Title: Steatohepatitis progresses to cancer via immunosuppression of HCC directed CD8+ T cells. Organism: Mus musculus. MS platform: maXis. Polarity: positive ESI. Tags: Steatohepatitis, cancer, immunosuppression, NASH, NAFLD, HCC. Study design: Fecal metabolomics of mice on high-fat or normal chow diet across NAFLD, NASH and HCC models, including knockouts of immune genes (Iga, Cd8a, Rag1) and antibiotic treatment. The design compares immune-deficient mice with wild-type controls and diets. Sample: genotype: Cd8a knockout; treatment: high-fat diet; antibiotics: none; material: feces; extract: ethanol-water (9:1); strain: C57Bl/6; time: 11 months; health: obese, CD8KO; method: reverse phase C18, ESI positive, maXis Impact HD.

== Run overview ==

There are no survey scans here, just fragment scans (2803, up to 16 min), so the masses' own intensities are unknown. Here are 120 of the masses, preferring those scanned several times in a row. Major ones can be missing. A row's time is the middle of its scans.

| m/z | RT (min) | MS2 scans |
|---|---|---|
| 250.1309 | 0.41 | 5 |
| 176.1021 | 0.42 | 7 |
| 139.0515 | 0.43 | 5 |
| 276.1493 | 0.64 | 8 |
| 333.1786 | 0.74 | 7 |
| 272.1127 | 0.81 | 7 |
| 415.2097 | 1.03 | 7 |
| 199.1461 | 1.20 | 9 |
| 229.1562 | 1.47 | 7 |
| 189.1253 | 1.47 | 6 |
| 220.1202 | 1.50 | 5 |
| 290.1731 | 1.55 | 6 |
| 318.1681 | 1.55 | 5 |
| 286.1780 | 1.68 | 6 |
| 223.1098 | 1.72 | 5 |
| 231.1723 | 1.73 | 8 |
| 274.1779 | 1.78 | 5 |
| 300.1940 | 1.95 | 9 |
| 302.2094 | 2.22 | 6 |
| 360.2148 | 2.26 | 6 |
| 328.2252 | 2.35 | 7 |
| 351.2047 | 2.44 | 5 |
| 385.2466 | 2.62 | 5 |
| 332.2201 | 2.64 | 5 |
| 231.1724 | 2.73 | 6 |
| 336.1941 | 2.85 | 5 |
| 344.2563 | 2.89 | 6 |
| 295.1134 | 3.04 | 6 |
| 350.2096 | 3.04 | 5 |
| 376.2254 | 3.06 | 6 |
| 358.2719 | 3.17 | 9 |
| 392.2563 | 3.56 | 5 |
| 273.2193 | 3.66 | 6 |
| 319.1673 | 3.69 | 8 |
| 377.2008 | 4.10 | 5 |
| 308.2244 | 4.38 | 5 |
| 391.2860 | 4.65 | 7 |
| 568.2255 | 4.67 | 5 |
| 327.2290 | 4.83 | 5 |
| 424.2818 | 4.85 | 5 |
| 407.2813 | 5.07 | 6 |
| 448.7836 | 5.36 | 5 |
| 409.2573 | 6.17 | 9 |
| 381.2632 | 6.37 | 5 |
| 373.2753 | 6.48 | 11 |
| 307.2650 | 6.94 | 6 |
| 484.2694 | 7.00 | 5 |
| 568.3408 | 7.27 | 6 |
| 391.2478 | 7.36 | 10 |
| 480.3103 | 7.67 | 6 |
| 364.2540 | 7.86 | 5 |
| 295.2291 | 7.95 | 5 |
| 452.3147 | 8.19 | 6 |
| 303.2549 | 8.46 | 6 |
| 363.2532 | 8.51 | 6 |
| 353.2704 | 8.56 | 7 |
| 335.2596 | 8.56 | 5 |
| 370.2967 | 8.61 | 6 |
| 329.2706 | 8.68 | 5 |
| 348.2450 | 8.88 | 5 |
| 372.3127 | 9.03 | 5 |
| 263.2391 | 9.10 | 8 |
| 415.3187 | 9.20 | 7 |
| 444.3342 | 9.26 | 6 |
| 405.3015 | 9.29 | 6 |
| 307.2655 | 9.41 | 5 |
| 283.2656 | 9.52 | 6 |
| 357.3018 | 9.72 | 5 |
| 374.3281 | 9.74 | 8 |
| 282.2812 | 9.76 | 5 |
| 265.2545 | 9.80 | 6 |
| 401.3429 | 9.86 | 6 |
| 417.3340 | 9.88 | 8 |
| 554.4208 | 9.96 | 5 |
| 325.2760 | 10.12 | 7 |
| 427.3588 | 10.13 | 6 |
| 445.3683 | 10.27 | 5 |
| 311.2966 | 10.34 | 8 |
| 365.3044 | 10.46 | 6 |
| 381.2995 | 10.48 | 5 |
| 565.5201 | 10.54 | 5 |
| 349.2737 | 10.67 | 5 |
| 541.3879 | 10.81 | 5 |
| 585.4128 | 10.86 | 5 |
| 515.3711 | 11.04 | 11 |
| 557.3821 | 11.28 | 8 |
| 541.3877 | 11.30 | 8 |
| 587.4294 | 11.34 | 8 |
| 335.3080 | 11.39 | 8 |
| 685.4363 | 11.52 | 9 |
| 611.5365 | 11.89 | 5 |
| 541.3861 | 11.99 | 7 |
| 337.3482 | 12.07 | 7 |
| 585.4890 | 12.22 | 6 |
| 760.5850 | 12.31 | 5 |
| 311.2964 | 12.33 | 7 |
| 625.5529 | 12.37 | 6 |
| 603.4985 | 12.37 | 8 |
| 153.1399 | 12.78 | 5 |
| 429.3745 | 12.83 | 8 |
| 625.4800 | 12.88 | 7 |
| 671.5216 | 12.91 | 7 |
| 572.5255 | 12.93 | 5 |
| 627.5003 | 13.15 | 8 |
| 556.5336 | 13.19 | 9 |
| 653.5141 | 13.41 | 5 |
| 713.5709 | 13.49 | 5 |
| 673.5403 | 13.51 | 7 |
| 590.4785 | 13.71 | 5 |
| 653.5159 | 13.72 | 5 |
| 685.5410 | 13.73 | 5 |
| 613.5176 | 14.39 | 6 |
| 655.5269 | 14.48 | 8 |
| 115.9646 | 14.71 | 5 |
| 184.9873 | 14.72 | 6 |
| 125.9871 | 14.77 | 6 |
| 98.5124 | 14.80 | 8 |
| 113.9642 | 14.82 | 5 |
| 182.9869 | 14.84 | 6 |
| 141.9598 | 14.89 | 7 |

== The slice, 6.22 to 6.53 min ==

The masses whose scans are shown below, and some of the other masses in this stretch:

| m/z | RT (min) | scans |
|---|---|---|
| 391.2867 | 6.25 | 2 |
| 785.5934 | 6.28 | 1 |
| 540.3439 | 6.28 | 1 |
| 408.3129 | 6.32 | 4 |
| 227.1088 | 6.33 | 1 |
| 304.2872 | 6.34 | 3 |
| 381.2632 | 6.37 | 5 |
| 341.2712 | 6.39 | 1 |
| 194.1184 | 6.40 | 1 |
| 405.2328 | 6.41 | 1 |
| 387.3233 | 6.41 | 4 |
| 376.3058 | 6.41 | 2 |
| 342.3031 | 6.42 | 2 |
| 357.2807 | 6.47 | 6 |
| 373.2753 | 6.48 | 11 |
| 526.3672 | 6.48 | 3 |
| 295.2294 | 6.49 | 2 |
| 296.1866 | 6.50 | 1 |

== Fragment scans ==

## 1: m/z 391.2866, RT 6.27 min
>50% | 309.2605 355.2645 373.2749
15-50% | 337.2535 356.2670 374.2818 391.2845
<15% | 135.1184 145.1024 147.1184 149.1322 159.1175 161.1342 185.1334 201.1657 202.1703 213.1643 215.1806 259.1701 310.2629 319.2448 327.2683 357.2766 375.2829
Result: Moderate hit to 12-Ketolithocholic acid, CC(CCC(=O)O)C1CCC2C3CCC4CC(O)CCC4(C)C3CC(=O)C12C; C24H38O4 as [M+H]+. The formula is firmer than the structure.
Assigned peaks:
145.1024 C11H13+
149.1322 C11H17+
161.1342 C12H17+
201.1657 C15H21+
213.1643 C16H21+
215.1806 C16H23+
259.1701 C17H23O2+
309.2605 C23H33+
319.2448 C24H31+
327.2683 C23H35O+ (loss of CH2O2 + H2O)
337.2535 C24H33O+ (loss of 3 H2O)
355.2645 C24H35O2+ (loss of 2 H2O)
373.2749 C24H37O3+ (loss of H2O)
391.2845 C24H39O4+ (precursor)

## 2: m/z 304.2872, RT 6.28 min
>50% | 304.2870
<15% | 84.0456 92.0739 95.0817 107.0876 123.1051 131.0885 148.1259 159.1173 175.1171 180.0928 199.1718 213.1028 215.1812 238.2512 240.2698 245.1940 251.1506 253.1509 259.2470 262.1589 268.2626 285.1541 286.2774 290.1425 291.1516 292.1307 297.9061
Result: Ion formula C17H38NO3+; adduct and structure open. This scan alone may not settle the call.

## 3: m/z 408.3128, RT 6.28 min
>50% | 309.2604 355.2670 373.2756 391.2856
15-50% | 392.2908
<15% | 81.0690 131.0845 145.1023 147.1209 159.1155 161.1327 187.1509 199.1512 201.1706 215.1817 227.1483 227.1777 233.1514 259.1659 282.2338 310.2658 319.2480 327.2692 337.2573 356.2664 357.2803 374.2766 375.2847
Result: Elutes with scan 1, and the two masses fit one molecule, C24H38O4, as [M+H]+ there and [M+NH4]+ here. Tentatively 12-Ketolithocholic acid, CC(CCC(=O)O)C1CCC2C3CCC4CC(O)CCC4(C)C3CC(=O)C12C (C24H38O4, [M+NH4]+).
Possible structures for C24H38O4 [M+NH4]+ (probability):
56% 12-Ketolithocholic acid, CC(CCC(=O)O)C1CCC2C3CCC4CC(O)CCC4(C)C3CC(=O)C12C
7% 7beta-Hydroxy-12-oxo-5beta-cholan-24-oic Acid, CC(CCC(=O)O)C1CCC2C3C(O)CC4CCCCC4(C)C3CC(=O)C12C
6% 3a,7k-chenodeoxy-cholic-acid, CC(CCC(=O)O)C1CCC2C3C(=O)CC4CC(O)CCC4(C)C3CCC12C
31% not listed
Assigned peaks:
81.0690 C6H9+
145.1023 C11H13+
161.1327 C12H17+
215.1817 C16H23+
309.2604 C23H33+
327.2692 C23H35O+
337.2573 C24H33O+
355.2670 C24H35O2+ (loss of 2 H2O + NH3)
373.2756 C24H37O3+ (loss of H2O + NH3)
391.2856 C24H39O4+ (loss of NH3)

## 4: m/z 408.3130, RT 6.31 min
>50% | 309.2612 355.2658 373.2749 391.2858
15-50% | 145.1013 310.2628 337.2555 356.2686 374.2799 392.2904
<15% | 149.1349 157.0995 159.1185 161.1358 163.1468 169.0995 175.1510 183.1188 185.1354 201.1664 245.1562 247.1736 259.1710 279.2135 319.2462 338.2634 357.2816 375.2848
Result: Elutes with scan 1, and together they fit one molecule, C24H38O4, as [M+H]+ there and [M+NH4]+ here. Tentatively 12-Ketolithocholic acid, CC(CCC(=O)O)C1CCC2C3CCC4CC(O)CCC4(C)C3CC(=O)C12C (C24H38O4, [M+NH4]+). Class: Steroids and steroid derivatives.
Possible structures for C24H38O4 [M+NH4]+ (probability):
56% 12-Ketolithocholic acid, CC(CCC(=O)O)C1CCC2C3CCC4CC(O)CCC4(C)C3CC(=O)C12C
7% 7beta-Hydroxy-12-oxo-5beta-cholan-24-oic Acid, CC(CCC(=O)O)C1CCC2C3C(O)CC4CCCCC4(C)C3CC(=O)C12C
6% 3a,7k-chenodeoxy-cholic-acid, CC(CCC(=O)O)C1CCC2C3C(=O)CC4CC(O)CCC4(C)C3CCC12C
31% not listed
Assigned peaks:
145.1013 C11H13+
159.1185 C12H15+
183.1188 C14H15+
201.1664 C15H21+
279.2135 C21H27+
309.2612 C23H33+
319.2462 C24H31+
337.2555 C24H33O+
355.2658 C24H35O2+ (loss of 2 H2O + NH3)
373.2749 C24H37O3+ (loss of H2O + NH3)
391.2858 C24H39O4+ (loss of NH3)

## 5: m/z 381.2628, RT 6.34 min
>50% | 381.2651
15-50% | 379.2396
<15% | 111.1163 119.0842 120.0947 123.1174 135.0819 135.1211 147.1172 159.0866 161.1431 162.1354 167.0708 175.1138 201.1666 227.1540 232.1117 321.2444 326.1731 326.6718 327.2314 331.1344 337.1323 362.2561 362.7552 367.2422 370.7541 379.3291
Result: Tentative composition C22H37O5+. This scan alone may not settle the call.

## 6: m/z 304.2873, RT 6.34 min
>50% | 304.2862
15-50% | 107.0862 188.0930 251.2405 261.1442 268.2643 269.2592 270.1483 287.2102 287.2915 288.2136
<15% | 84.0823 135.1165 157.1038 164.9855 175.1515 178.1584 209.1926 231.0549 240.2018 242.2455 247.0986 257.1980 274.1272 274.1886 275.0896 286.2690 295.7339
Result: Ion formula C17H38NO3+; adduct and structure open. This scan alone may not settle the call. Much of the strong signal is not assigned to this ion.

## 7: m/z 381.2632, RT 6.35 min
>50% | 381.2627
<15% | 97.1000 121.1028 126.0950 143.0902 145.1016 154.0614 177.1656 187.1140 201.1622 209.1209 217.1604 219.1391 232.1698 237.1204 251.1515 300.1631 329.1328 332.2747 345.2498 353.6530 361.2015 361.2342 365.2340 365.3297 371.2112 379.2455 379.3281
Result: Tentative composition C20H38NaO5+. This scan alone may not settle the call.

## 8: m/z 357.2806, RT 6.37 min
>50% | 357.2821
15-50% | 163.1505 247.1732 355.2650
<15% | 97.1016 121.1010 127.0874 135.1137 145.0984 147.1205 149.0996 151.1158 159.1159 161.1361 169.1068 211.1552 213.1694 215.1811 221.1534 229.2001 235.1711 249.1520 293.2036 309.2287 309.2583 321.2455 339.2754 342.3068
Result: Ion formula C24H37O2+; adduct and structure open.

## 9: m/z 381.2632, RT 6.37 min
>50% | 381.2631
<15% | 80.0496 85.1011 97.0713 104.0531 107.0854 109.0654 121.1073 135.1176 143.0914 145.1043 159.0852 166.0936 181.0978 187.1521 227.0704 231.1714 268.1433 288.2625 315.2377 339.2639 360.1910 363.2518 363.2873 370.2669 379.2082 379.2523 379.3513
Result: Tentative composition C22H37O5+. This scan alone may not settle the call.

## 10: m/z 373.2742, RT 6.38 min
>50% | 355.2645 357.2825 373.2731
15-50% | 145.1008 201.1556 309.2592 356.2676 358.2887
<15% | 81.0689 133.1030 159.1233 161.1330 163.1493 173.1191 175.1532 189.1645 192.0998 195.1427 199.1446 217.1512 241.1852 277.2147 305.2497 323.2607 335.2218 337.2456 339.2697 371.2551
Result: Tentative composition C24H37O3+.

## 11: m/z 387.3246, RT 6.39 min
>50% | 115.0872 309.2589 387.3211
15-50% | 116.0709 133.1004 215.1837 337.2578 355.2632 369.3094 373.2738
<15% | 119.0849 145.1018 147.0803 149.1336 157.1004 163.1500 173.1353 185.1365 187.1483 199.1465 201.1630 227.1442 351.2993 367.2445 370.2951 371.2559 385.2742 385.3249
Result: Tentative composition C21H43N2O4+.

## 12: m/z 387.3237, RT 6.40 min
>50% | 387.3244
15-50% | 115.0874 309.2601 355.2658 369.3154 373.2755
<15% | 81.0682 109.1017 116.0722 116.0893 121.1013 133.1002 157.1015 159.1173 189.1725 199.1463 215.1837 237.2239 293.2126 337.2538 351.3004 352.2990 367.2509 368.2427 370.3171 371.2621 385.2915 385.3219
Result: Tentatively 3-hydroxyhexadecanoyl ornithine, CCCCCCCCCCCCCC(O)CC(=O)NC(CCCN)C(=O)O or a related isomer (C21H42N2O4, [M+H]+).

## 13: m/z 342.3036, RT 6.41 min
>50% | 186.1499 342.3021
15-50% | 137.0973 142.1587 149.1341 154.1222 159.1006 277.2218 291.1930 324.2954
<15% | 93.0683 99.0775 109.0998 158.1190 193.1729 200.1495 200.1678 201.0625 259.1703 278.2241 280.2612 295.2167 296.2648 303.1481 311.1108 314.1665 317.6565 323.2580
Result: Tentative composition C20H40NO3+.

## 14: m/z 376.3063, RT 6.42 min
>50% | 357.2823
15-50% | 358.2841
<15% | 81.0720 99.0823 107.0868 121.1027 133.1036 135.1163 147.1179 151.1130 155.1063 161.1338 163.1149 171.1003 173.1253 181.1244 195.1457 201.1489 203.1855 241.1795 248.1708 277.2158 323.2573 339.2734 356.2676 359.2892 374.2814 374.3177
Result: Tentative composition C20H42NO5+. This scan alone may not settle the call. Much of the strong signal is not assigned to this ion.

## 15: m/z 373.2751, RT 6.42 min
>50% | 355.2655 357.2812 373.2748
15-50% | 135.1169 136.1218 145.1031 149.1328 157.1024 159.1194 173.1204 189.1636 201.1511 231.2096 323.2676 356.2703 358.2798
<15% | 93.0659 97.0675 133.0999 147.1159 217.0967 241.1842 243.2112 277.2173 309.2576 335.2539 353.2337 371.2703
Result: Ion formula C24H37O3+; adduct and structure open. This scan alone may not settle the call.

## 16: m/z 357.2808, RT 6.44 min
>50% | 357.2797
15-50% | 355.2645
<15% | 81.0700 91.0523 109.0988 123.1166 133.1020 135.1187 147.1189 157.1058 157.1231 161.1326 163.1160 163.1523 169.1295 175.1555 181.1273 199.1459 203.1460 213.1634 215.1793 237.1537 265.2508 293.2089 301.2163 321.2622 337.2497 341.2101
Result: Tentative composition C24H37O2+.

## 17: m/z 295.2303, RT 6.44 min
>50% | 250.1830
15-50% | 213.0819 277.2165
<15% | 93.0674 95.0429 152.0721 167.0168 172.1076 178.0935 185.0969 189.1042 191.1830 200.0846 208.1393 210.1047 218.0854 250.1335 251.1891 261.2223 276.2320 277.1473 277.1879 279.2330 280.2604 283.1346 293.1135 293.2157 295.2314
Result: Tentative composition C18H31O3+. This scan alone may not settle the call. Much of the strong signal is not assigned to this ion.

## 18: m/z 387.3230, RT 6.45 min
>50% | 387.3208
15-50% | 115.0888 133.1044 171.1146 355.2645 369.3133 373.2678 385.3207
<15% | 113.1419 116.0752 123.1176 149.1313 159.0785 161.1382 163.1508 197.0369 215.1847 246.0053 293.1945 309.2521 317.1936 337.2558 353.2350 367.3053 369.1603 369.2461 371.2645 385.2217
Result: Ion formula C21H43N2O4+; adduct and structure open. This scan alone may not settle the call.

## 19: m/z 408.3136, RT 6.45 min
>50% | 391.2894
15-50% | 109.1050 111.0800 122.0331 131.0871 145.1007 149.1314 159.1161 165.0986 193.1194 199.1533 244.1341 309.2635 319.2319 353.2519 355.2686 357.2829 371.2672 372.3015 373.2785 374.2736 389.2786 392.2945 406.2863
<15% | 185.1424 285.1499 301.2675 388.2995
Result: Comes out with scan 1, and the two masses fit one molecule, C24H38O4, as [M+H]+ there and [M+NH4]+ here. That would make the ion C24H42NO4+.

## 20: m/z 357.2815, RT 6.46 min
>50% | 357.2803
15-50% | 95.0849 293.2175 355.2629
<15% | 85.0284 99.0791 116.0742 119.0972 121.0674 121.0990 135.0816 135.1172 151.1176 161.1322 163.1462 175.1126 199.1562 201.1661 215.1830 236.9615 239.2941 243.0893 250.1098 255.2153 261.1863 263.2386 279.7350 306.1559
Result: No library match. No formula scored well.

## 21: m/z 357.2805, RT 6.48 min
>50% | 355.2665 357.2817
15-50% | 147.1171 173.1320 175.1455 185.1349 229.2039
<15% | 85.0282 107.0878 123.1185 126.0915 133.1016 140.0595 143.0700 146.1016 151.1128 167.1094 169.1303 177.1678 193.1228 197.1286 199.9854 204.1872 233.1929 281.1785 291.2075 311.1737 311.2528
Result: Tentative composition C24H37O2+.

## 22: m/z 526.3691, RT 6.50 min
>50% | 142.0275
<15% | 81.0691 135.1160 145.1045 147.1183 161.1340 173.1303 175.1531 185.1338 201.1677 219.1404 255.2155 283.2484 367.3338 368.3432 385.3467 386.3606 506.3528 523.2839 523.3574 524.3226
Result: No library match. No formula scored well. Neutral losses: C2H8NO4P to 385.3467. Small ions: 161.1340 C12H17+.

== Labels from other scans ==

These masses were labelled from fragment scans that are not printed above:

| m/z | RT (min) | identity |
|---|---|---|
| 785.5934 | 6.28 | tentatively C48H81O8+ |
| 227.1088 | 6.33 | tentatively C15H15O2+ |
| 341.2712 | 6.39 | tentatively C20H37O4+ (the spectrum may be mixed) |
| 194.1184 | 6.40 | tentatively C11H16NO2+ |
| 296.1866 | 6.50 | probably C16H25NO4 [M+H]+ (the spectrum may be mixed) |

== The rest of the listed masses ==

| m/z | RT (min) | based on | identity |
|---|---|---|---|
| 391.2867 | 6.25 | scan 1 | tentatively 12-Ketolithocholic acid or an isomer, C24H38O4 [M+H]+ |
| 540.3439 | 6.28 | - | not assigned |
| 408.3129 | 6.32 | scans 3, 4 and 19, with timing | probably [M+NH4]+ of the molecule that gives 391.2867 (tentatively 12-Ketolithocholic acid or an isomer) |
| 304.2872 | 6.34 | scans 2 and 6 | probably C17H38NO3+ |
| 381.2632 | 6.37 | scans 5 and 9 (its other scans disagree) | tentatively C22H37O5+ |
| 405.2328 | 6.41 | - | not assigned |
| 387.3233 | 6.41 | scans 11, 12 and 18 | tentatively 3-hydroxyhexadecanoyl ornithine or an isomer, C21H42N2O4 [M+H]+ |
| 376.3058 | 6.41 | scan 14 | tentatively C20H42NO5+ (the spectrum may be mixed) |
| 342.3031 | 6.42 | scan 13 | tentatively C20H40NO3+ |
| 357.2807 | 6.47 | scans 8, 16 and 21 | probably C24H37O2+ |
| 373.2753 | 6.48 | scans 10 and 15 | tentatively C24H37O3+ |
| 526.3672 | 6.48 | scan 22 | not assigned |
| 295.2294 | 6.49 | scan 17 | tentatively C18H31O3+ (the spectrum may be mixed) |

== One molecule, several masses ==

- At 6.25 min, 2 masses probably come from one molecule, tentatively 12-Ketolithocholic acid or an isomer (C24H38O4): 391.2867 [M+H]+ and 408.3129 [M+NH4]+.